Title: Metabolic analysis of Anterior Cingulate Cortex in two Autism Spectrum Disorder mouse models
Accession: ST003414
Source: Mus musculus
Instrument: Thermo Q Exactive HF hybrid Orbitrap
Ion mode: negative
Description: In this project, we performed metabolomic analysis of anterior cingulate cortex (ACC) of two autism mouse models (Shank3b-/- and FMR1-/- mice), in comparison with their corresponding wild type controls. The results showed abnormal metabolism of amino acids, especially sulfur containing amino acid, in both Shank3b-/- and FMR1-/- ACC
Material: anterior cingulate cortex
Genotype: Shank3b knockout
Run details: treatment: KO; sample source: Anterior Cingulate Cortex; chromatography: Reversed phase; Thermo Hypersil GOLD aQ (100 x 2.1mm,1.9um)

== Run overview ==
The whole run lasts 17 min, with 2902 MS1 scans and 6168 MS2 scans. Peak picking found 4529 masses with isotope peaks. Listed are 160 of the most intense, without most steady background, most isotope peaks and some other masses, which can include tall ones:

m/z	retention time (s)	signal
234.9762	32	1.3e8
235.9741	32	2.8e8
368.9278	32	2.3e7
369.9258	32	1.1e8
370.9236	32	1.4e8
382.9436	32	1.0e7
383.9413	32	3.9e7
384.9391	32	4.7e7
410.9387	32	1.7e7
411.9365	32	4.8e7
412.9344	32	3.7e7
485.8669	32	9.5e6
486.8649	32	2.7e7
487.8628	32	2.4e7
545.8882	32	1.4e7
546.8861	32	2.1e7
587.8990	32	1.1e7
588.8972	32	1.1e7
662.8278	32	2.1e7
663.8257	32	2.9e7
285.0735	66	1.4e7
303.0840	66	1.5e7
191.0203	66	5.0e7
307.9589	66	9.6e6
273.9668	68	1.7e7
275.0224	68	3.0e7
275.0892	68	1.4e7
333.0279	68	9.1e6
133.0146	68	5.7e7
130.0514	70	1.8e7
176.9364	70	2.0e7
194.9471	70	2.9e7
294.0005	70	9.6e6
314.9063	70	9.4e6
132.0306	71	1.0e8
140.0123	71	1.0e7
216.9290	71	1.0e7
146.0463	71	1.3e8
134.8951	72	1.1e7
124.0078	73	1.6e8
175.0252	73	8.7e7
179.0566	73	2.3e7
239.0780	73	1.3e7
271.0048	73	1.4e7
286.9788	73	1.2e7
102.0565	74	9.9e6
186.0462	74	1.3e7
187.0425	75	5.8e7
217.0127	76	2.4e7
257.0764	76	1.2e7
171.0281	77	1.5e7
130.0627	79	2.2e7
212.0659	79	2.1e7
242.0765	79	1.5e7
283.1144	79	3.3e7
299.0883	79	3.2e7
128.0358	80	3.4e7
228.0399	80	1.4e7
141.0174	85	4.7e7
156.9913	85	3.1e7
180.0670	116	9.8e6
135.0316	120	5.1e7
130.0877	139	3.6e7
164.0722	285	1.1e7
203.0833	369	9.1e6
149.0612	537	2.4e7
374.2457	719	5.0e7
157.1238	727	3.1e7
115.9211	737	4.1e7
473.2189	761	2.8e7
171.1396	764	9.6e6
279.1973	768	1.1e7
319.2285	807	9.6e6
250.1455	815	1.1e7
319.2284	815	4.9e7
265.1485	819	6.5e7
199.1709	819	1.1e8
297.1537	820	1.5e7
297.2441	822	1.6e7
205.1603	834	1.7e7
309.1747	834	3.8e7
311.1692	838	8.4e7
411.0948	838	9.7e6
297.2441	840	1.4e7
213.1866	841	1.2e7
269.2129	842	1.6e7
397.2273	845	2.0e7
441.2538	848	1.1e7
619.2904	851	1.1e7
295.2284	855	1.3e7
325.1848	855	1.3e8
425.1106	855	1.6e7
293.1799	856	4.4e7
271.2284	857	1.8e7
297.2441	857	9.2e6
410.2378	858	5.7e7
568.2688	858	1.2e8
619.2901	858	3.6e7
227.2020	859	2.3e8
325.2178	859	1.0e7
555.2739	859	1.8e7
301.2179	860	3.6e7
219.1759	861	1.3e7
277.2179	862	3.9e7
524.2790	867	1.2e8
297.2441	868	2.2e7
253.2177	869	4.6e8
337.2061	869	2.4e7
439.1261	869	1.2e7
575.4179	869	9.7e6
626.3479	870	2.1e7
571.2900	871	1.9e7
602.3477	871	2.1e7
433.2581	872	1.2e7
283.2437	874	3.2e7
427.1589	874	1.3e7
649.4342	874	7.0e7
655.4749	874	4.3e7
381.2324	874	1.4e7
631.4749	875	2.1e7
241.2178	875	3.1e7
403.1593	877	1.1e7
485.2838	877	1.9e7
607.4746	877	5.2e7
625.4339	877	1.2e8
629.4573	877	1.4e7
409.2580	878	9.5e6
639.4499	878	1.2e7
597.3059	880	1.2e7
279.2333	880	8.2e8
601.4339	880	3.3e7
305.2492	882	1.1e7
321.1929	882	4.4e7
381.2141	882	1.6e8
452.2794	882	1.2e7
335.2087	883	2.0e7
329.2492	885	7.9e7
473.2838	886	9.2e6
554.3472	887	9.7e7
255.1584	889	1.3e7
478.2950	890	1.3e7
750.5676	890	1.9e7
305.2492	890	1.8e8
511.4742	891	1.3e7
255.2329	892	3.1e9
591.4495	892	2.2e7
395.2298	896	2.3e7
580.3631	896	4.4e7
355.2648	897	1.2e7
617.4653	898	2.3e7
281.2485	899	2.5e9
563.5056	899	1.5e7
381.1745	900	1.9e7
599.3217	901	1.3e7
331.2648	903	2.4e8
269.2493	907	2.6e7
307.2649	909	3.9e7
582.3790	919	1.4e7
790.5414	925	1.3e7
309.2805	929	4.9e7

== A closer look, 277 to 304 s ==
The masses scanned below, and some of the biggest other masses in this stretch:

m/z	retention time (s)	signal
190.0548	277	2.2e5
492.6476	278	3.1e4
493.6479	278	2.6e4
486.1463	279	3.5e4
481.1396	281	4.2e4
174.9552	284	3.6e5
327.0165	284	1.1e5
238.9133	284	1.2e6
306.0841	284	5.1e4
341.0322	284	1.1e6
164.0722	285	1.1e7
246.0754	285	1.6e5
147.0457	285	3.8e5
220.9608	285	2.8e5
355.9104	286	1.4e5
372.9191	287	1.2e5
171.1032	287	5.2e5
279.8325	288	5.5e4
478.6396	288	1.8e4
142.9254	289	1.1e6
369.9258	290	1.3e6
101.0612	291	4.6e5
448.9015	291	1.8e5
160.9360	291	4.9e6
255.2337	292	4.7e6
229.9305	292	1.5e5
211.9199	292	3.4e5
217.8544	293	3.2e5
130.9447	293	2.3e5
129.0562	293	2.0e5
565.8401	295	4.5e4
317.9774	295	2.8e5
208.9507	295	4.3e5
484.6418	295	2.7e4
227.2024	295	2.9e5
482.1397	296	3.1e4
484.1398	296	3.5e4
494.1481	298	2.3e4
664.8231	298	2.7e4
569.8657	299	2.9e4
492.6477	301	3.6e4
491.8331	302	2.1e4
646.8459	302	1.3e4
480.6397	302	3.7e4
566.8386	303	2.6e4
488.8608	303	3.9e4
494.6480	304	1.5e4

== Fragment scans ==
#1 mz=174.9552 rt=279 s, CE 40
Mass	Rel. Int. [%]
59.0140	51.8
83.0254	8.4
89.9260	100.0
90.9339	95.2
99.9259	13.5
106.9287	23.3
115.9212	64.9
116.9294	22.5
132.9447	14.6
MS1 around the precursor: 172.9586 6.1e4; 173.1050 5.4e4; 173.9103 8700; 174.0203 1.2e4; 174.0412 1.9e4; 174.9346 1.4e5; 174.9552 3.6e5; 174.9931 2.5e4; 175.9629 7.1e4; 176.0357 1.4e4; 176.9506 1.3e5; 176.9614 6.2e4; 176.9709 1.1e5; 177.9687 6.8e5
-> Reads as inorganic or metal-containing ion.

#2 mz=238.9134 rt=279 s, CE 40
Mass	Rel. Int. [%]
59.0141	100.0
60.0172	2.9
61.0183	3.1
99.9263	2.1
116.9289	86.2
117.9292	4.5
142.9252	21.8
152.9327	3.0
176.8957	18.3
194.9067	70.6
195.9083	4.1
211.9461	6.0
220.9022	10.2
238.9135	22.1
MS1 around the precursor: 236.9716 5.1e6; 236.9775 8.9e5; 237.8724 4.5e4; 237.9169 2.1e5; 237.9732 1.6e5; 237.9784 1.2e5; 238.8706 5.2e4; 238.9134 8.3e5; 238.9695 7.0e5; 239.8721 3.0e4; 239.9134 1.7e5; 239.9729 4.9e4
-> Reads as inorganic or metal-containing ion. The spectrum may be mixed.

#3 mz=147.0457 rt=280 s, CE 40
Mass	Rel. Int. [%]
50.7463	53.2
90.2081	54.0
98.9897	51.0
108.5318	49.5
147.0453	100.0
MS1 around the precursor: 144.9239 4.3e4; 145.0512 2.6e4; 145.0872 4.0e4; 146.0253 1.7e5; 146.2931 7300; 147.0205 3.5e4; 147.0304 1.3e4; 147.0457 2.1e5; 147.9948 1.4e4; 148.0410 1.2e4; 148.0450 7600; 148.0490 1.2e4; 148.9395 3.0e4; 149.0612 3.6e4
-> Ion formula C9H7O2-; adduct and structure open. This scan alone may not settle the call. Much of the strong signal is not assigned to this ion.

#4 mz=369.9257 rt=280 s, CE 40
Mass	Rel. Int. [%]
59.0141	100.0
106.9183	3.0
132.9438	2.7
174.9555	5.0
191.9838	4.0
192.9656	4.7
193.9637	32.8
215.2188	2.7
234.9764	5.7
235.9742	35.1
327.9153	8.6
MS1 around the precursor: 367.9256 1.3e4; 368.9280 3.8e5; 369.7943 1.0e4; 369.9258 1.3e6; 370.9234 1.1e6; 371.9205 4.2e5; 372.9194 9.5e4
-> Reads as inorganic or metal-containing ion.

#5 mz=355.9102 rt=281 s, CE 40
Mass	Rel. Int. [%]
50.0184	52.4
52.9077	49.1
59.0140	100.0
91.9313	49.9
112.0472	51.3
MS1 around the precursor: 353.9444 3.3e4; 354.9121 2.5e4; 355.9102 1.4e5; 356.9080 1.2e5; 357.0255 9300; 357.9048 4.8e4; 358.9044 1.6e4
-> Reads as inorganic or metal-containing ion. This scan alone may not settle the call.

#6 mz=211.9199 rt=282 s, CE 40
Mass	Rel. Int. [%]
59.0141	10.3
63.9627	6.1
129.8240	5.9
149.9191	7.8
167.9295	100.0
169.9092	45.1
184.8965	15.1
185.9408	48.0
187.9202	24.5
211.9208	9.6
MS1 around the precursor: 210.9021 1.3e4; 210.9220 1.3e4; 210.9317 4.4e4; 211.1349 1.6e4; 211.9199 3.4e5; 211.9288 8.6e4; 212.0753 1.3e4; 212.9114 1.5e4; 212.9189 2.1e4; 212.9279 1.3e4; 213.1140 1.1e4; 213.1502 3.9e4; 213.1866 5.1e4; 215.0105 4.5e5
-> Reads as inorganic or metal-containing ion.

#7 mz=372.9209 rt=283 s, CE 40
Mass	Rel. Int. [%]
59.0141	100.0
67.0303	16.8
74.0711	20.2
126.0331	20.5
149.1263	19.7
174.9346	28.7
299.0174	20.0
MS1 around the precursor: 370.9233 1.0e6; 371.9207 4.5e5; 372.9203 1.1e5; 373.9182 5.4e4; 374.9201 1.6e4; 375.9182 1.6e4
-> Formula: undetermined. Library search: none.

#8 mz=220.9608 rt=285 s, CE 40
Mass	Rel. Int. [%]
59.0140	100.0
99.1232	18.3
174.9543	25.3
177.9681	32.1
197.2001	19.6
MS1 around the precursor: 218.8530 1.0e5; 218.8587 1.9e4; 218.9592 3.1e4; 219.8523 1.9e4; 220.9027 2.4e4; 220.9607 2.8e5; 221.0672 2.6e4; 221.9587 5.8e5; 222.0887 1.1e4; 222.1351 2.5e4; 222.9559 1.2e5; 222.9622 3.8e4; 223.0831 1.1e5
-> Reads as inorganic or metal-containing ion. This scan alone may not settle the call.

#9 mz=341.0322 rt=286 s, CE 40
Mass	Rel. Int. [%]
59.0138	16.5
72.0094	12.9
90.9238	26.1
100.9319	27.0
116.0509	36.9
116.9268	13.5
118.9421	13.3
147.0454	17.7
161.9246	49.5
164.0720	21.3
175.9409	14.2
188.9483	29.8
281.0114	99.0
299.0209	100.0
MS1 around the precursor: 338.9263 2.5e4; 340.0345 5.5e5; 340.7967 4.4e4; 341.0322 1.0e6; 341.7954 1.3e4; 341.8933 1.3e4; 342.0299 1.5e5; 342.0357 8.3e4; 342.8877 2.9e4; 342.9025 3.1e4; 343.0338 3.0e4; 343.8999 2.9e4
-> Neutral losses: C2H2O to 299.0209, C2H4O2 to 281.0114. Formula: undetermined. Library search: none.

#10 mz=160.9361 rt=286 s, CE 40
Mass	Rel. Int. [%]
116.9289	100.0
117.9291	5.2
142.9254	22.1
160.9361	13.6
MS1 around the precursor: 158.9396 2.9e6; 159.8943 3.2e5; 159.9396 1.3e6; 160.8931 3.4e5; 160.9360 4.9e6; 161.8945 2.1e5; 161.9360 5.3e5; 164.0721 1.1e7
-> Reads as inorganic or metal-containing ion.

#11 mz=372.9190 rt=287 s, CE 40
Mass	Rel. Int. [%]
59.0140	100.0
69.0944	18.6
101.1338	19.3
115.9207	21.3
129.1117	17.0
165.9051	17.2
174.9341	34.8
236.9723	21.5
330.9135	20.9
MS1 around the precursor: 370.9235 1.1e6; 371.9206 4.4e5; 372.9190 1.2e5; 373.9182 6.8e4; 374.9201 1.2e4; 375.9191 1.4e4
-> Formula: undetermined. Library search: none.

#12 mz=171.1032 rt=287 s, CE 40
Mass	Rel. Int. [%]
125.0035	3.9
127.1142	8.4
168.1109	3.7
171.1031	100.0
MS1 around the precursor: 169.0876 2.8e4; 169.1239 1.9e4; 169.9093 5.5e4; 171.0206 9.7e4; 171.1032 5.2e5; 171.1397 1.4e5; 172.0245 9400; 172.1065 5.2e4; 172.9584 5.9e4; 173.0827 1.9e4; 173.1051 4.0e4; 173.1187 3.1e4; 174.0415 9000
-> Tentative composition C9H15O3-.
Fragment ions: 171.1031 C9H15O3- precursor | 127.1142 C8H15O- (loss of CO2)

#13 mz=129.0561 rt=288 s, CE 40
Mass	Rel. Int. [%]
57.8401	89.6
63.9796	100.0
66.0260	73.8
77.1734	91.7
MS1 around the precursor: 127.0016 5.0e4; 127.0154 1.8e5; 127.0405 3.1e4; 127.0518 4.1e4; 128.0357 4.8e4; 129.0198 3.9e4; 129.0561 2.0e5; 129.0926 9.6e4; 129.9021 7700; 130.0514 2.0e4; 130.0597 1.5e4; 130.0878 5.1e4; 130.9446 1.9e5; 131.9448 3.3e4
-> Tentative composition C6H9O3-. This scan alone may not settle the call. Much of the strong signal is not assigned to this ion.

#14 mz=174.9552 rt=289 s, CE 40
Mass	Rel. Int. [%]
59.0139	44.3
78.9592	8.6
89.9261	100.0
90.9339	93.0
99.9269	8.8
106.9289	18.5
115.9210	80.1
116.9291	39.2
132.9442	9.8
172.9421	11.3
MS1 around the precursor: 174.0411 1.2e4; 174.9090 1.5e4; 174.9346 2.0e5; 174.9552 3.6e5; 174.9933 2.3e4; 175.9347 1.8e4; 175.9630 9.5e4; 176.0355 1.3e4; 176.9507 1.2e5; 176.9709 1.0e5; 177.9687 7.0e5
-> Reads as inorganic or metal-containing ion.

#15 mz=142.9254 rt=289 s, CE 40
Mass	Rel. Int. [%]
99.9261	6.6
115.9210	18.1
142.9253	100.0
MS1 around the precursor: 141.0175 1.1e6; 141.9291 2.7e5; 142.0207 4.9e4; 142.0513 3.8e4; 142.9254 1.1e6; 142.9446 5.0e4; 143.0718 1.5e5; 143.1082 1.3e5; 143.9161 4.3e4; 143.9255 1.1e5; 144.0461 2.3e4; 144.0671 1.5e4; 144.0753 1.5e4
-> Tentative composition C3BrN2-.

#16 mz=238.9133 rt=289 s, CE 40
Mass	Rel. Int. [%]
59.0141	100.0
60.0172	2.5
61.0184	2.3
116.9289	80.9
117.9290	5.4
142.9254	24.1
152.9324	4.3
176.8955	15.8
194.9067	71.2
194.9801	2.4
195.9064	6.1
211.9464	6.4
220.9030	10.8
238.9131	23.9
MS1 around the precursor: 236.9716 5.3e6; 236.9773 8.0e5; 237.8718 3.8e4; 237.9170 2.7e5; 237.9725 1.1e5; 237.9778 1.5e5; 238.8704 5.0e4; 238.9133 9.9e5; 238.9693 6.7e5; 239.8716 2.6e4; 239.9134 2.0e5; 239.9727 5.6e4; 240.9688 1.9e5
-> Reads as inorganic or metal-containing ion.

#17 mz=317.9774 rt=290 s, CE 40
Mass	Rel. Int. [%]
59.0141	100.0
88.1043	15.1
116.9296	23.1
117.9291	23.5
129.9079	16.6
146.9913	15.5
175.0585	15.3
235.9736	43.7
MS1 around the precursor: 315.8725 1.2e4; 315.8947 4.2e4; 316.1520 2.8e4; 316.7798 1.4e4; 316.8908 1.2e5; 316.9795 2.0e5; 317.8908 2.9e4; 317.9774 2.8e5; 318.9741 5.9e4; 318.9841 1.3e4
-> Reads as inorganic or metal-containing ion.

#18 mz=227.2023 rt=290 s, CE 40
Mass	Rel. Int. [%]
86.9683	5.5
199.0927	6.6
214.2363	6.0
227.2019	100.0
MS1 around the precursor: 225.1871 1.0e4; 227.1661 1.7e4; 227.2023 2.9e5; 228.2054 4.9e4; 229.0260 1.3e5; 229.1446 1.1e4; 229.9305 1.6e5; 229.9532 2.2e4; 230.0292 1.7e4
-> Tentative composition C14H27O2-.

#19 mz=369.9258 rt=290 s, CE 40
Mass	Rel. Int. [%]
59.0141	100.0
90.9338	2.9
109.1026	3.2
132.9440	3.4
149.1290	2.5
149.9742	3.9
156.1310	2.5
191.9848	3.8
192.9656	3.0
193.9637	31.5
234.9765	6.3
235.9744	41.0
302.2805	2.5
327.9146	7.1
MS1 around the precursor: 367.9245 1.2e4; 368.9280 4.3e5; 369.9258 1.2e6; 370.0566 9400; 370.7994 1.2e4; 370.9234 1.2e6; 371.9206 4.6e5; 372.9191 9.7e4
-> Reads as inorganic or metal-containing ion.

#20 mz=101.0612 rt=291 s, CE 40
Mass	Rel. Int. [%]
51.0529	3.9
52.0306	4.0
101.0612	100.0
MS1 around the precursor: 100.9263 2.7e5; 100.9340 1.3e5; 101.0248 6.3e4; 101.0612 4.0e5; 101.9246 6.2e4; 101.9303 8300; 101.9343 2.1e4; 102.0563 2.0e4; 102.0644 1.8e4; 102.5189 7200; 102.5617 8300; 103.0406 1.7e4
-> Ion formula C5H9O2-; adduct and structure open. This scan alone may not settle the call. The spectrum may be mixed.

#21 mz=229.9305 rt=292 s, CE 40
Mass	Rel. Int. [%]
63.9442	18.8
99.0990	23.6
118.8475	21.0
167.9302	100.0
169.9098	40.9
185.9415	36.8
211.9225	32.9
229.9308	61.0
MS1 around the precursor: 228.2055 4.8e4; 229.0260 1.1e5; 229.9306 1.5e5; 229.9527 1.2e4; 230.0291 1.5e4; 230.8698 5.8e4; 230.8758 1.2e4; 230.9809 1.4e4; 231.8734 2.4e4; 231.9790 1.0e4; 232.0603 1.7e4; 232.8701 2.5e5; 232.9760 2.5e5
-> Reads as inorganic or metal-containing ion.

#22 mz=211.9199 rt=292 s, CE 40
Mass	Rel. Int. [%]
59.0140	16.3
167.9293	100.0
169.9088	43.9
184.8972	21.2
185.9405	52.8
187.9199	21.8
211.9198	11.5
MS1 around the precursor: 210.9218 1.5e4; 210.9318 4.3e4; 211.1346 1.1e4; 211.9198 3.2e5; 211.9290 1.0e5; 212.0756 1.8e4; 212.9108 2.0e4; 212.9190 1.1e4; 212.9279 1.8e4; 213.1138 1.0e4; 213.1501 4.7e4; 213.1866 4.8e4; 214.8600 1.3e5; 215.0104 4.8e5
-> Reads as inorganic or metal-containing ion.

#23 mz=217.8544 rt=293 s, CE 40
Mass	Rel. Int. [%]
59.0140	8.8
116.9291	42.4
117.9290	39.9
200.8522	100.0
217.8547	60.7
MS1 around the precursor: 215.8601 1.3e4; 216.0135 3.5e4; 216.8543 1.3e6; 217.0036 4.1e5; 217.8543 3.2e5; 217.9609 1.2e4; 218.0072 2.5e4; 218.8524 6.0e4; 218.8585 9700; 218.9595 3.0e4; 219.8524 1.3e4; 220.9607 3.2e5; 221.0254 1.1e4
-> Reads as inorganic or metal-containing ion.

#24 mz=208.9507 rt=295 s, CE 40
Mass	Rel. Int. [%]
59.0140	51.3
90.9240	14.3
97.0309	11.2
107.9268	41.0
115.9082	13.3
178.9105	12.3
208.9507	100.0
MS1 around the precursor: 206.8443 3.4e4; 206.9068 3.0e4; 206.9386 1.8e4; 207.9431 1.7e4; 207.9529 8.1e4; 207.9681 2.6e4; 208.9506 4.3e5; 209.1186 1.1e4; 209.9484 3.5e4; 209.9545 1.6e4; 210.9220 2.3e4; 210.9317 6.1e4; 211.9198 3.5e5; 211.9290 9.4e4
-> Reads as inorganic or metal-containing ion.

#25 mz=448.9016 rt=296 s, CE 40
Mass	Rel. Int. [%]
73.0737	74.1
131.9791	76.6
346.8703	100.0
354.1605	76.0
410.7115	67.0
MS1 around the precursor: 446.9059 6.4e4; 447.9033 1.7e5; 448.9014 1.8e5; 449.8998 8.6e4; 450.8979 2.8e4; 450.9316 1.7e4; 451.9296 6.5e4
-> Reads as inorganic or metal-containing ion.

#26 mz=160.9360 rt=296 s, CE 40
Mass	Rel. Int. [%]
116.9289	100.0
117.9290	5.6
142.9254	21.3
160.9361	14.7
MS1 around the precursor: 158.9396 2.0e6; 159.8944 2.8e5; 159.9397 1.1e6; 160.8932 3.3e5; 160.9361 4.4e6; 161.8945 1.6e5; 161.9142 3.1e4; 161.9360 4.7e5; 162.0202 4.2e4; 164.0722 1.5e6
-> Reads as inorganic or metal-containing ion.

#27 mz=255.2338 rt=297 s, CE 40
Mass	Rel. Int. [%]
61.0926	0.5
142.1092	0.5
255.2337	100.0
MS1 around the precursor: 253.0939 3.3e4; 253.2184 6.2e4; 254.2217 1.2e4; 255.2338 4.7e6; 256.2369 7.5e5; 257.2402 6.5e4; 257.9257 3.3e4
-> Tentative composition C16H31O2-. This scan alone may not settle the call.

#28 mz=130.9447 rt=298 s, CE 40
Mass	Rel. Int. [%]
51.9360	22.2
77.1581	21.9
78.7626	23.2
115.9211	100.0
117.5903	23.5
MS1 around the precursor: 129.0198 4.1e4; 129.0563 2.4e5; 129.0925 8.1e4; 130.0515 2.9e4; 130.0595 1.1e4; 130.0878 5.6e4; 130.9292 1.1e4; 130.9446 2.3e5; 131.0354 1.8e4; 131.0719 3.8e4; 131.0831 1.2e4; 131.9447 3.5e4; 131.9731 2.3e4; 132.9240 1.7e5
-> Reads as inorganic or metal-containing ion. This scan alone may not settle the call.

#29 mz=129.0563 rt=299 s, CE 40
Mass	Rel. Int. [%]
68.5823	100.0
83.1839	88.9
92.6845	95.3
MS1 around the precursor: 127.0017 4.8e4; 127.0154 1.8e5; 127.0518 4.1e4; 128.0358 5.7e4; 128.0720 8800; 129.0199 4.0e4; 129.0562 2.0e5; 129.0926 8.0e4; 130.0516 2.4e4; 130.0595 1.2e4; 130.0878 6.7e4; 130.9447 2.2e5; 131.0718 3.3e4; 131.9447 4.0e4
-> Ion formula C6H9O3-; adduct and structure open. This scan alone may not settle the call. Much of the strong signal is not assigned to this ion.

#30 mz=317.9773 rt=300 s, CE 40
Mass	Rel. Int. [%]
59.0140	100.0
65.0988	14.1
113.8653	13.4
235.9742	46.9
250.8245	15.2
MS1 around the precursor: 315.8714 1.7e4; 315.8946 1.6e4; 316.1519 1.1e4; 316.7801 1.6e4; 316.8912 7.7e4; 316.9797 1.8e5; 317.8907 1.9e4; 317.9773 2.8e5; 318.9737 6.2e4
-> Probably not a sample metabolite as such: salt cluster ion, C6H11NO8PNaK-. This scan alone may not settle the call.

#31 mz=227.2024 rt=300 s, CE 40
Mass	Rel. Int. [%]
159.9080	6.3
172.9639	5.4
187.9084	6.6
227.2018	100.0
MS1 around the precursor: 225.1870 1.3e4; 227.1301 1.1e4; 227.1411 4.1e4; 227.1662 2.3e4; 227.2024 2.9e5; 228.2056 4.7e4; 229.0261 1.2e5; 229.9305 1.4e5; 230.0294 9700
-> Tentative composition C14H27O2-.

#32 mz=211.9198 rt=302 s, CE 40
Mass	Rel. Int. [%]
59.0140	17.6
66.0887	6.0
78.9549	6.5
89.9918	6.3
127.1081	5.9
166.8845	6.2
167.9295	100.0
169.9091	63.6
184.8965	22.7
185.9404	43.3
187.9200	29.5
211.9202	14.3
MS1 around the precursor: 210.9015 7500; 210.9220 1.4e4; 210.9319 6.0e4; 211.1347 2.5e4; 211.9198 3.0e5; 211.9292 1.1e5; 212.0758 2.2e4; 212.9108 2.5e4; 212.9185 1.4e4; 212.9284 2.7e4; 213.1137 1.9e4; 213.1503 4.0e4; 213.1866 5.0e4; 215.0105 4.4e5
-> Reads as inorganic or metal-containing ion.

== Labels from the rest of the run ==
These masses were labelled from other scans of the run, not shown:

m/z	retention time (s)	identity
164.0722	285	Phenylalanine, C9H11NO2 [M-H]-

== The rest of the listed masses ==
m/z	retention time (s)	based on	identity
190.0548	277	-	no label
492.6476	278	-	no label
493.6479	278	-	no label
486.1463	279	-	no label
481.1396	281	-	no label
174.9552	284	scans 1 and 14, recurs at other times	probably an inorganic or metal-containing ion (perhaps background, or a peak's tail)
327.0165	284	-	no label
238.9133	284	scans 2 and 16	probably an inorganic or metal-containing ion
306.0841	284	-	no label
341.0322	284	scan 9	no label
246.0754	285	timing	probably [M-H+CH3COONa]- of the molecule that gives 164.0722 (Phenylalanine)
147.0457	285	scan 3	probably C9H7O2- (the spectrum may be mixed)
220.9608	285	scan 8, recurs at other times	probably an inorganic or metal-containing ion (perhaps background, or a peak's tail)
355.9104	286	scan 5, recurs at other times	probably an inorganic or metal-containing ion (perhaps background, or a peak's tail)
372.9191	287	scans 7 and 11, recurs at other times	no label (perhaps background, or a peak's tail)
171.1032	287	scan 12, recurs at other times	tentatively C9H15O3- (perhaps background, or a peak's tail)
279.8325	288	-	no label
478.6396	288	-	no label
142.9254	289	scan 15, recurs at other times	tentatively C3BrN2- (perhaps background, or a peak's tail)
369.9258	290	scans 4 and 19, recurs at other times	probably an inorganic or metal-containing ion (perhaps background, or a peak's tail)
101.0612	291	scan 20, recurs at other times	probably C5H9O2- (the spectrum may be mixed) (perhaps background, or a peak's tail)
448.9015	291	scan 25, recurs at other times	probably an inorganic or metal-containing ion (perhaps background, or a peak's tail)
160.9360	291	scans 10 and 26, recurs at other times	probably an inorganic or metal-containing ion (perhaps background, or a peak's tail)
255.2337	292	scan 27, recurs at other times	tentatively C16H31O2- (perhaps background, or a peak's tail)
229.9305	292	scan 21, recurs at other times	probably an inorganic or metal-containing ion (perhaps background, or a peak's tail)
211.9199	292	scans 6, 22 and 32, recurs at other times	probably an inorganic or metal-containing ion (perhaps background, or a peak's tail)
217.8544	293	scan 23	probably an inorganic or metal-containing ion
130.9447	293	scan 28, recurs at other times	probably an inorganic or metal-containing ion (perhaps background, or a peak's tail)
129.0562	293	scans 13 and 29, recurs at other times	tentatively C6H9O3- (the spectrum may be mixed) (perhaps background, or a peak's tail)
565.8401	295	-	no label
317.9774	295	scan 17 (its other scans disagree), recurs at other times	probably an inorganic or metal-containing ion (perhaps background, or a peak's tail)
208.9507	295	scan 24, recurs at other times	probably an inorganic or metal-containing ion (perhaps background, or a peak's tail)
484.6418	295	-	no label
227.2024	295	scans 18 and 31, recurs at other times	tentatively C14H27O2- (perhaps background, or a peak's tail)
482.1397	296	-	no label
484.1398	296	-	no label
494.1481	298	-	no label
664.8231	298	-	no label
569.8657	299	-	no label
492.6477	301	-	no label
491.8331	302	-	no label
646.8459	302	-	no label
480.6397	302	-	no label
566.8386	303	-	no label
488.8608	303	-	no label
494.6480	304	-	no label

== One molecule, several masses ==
- At 285 s, 2 masses probably come from one molecule, Phenylalanine (C9H11NO2): 164.0722 [M-H]- and 246.0754 [M-H+CH3COONa]-.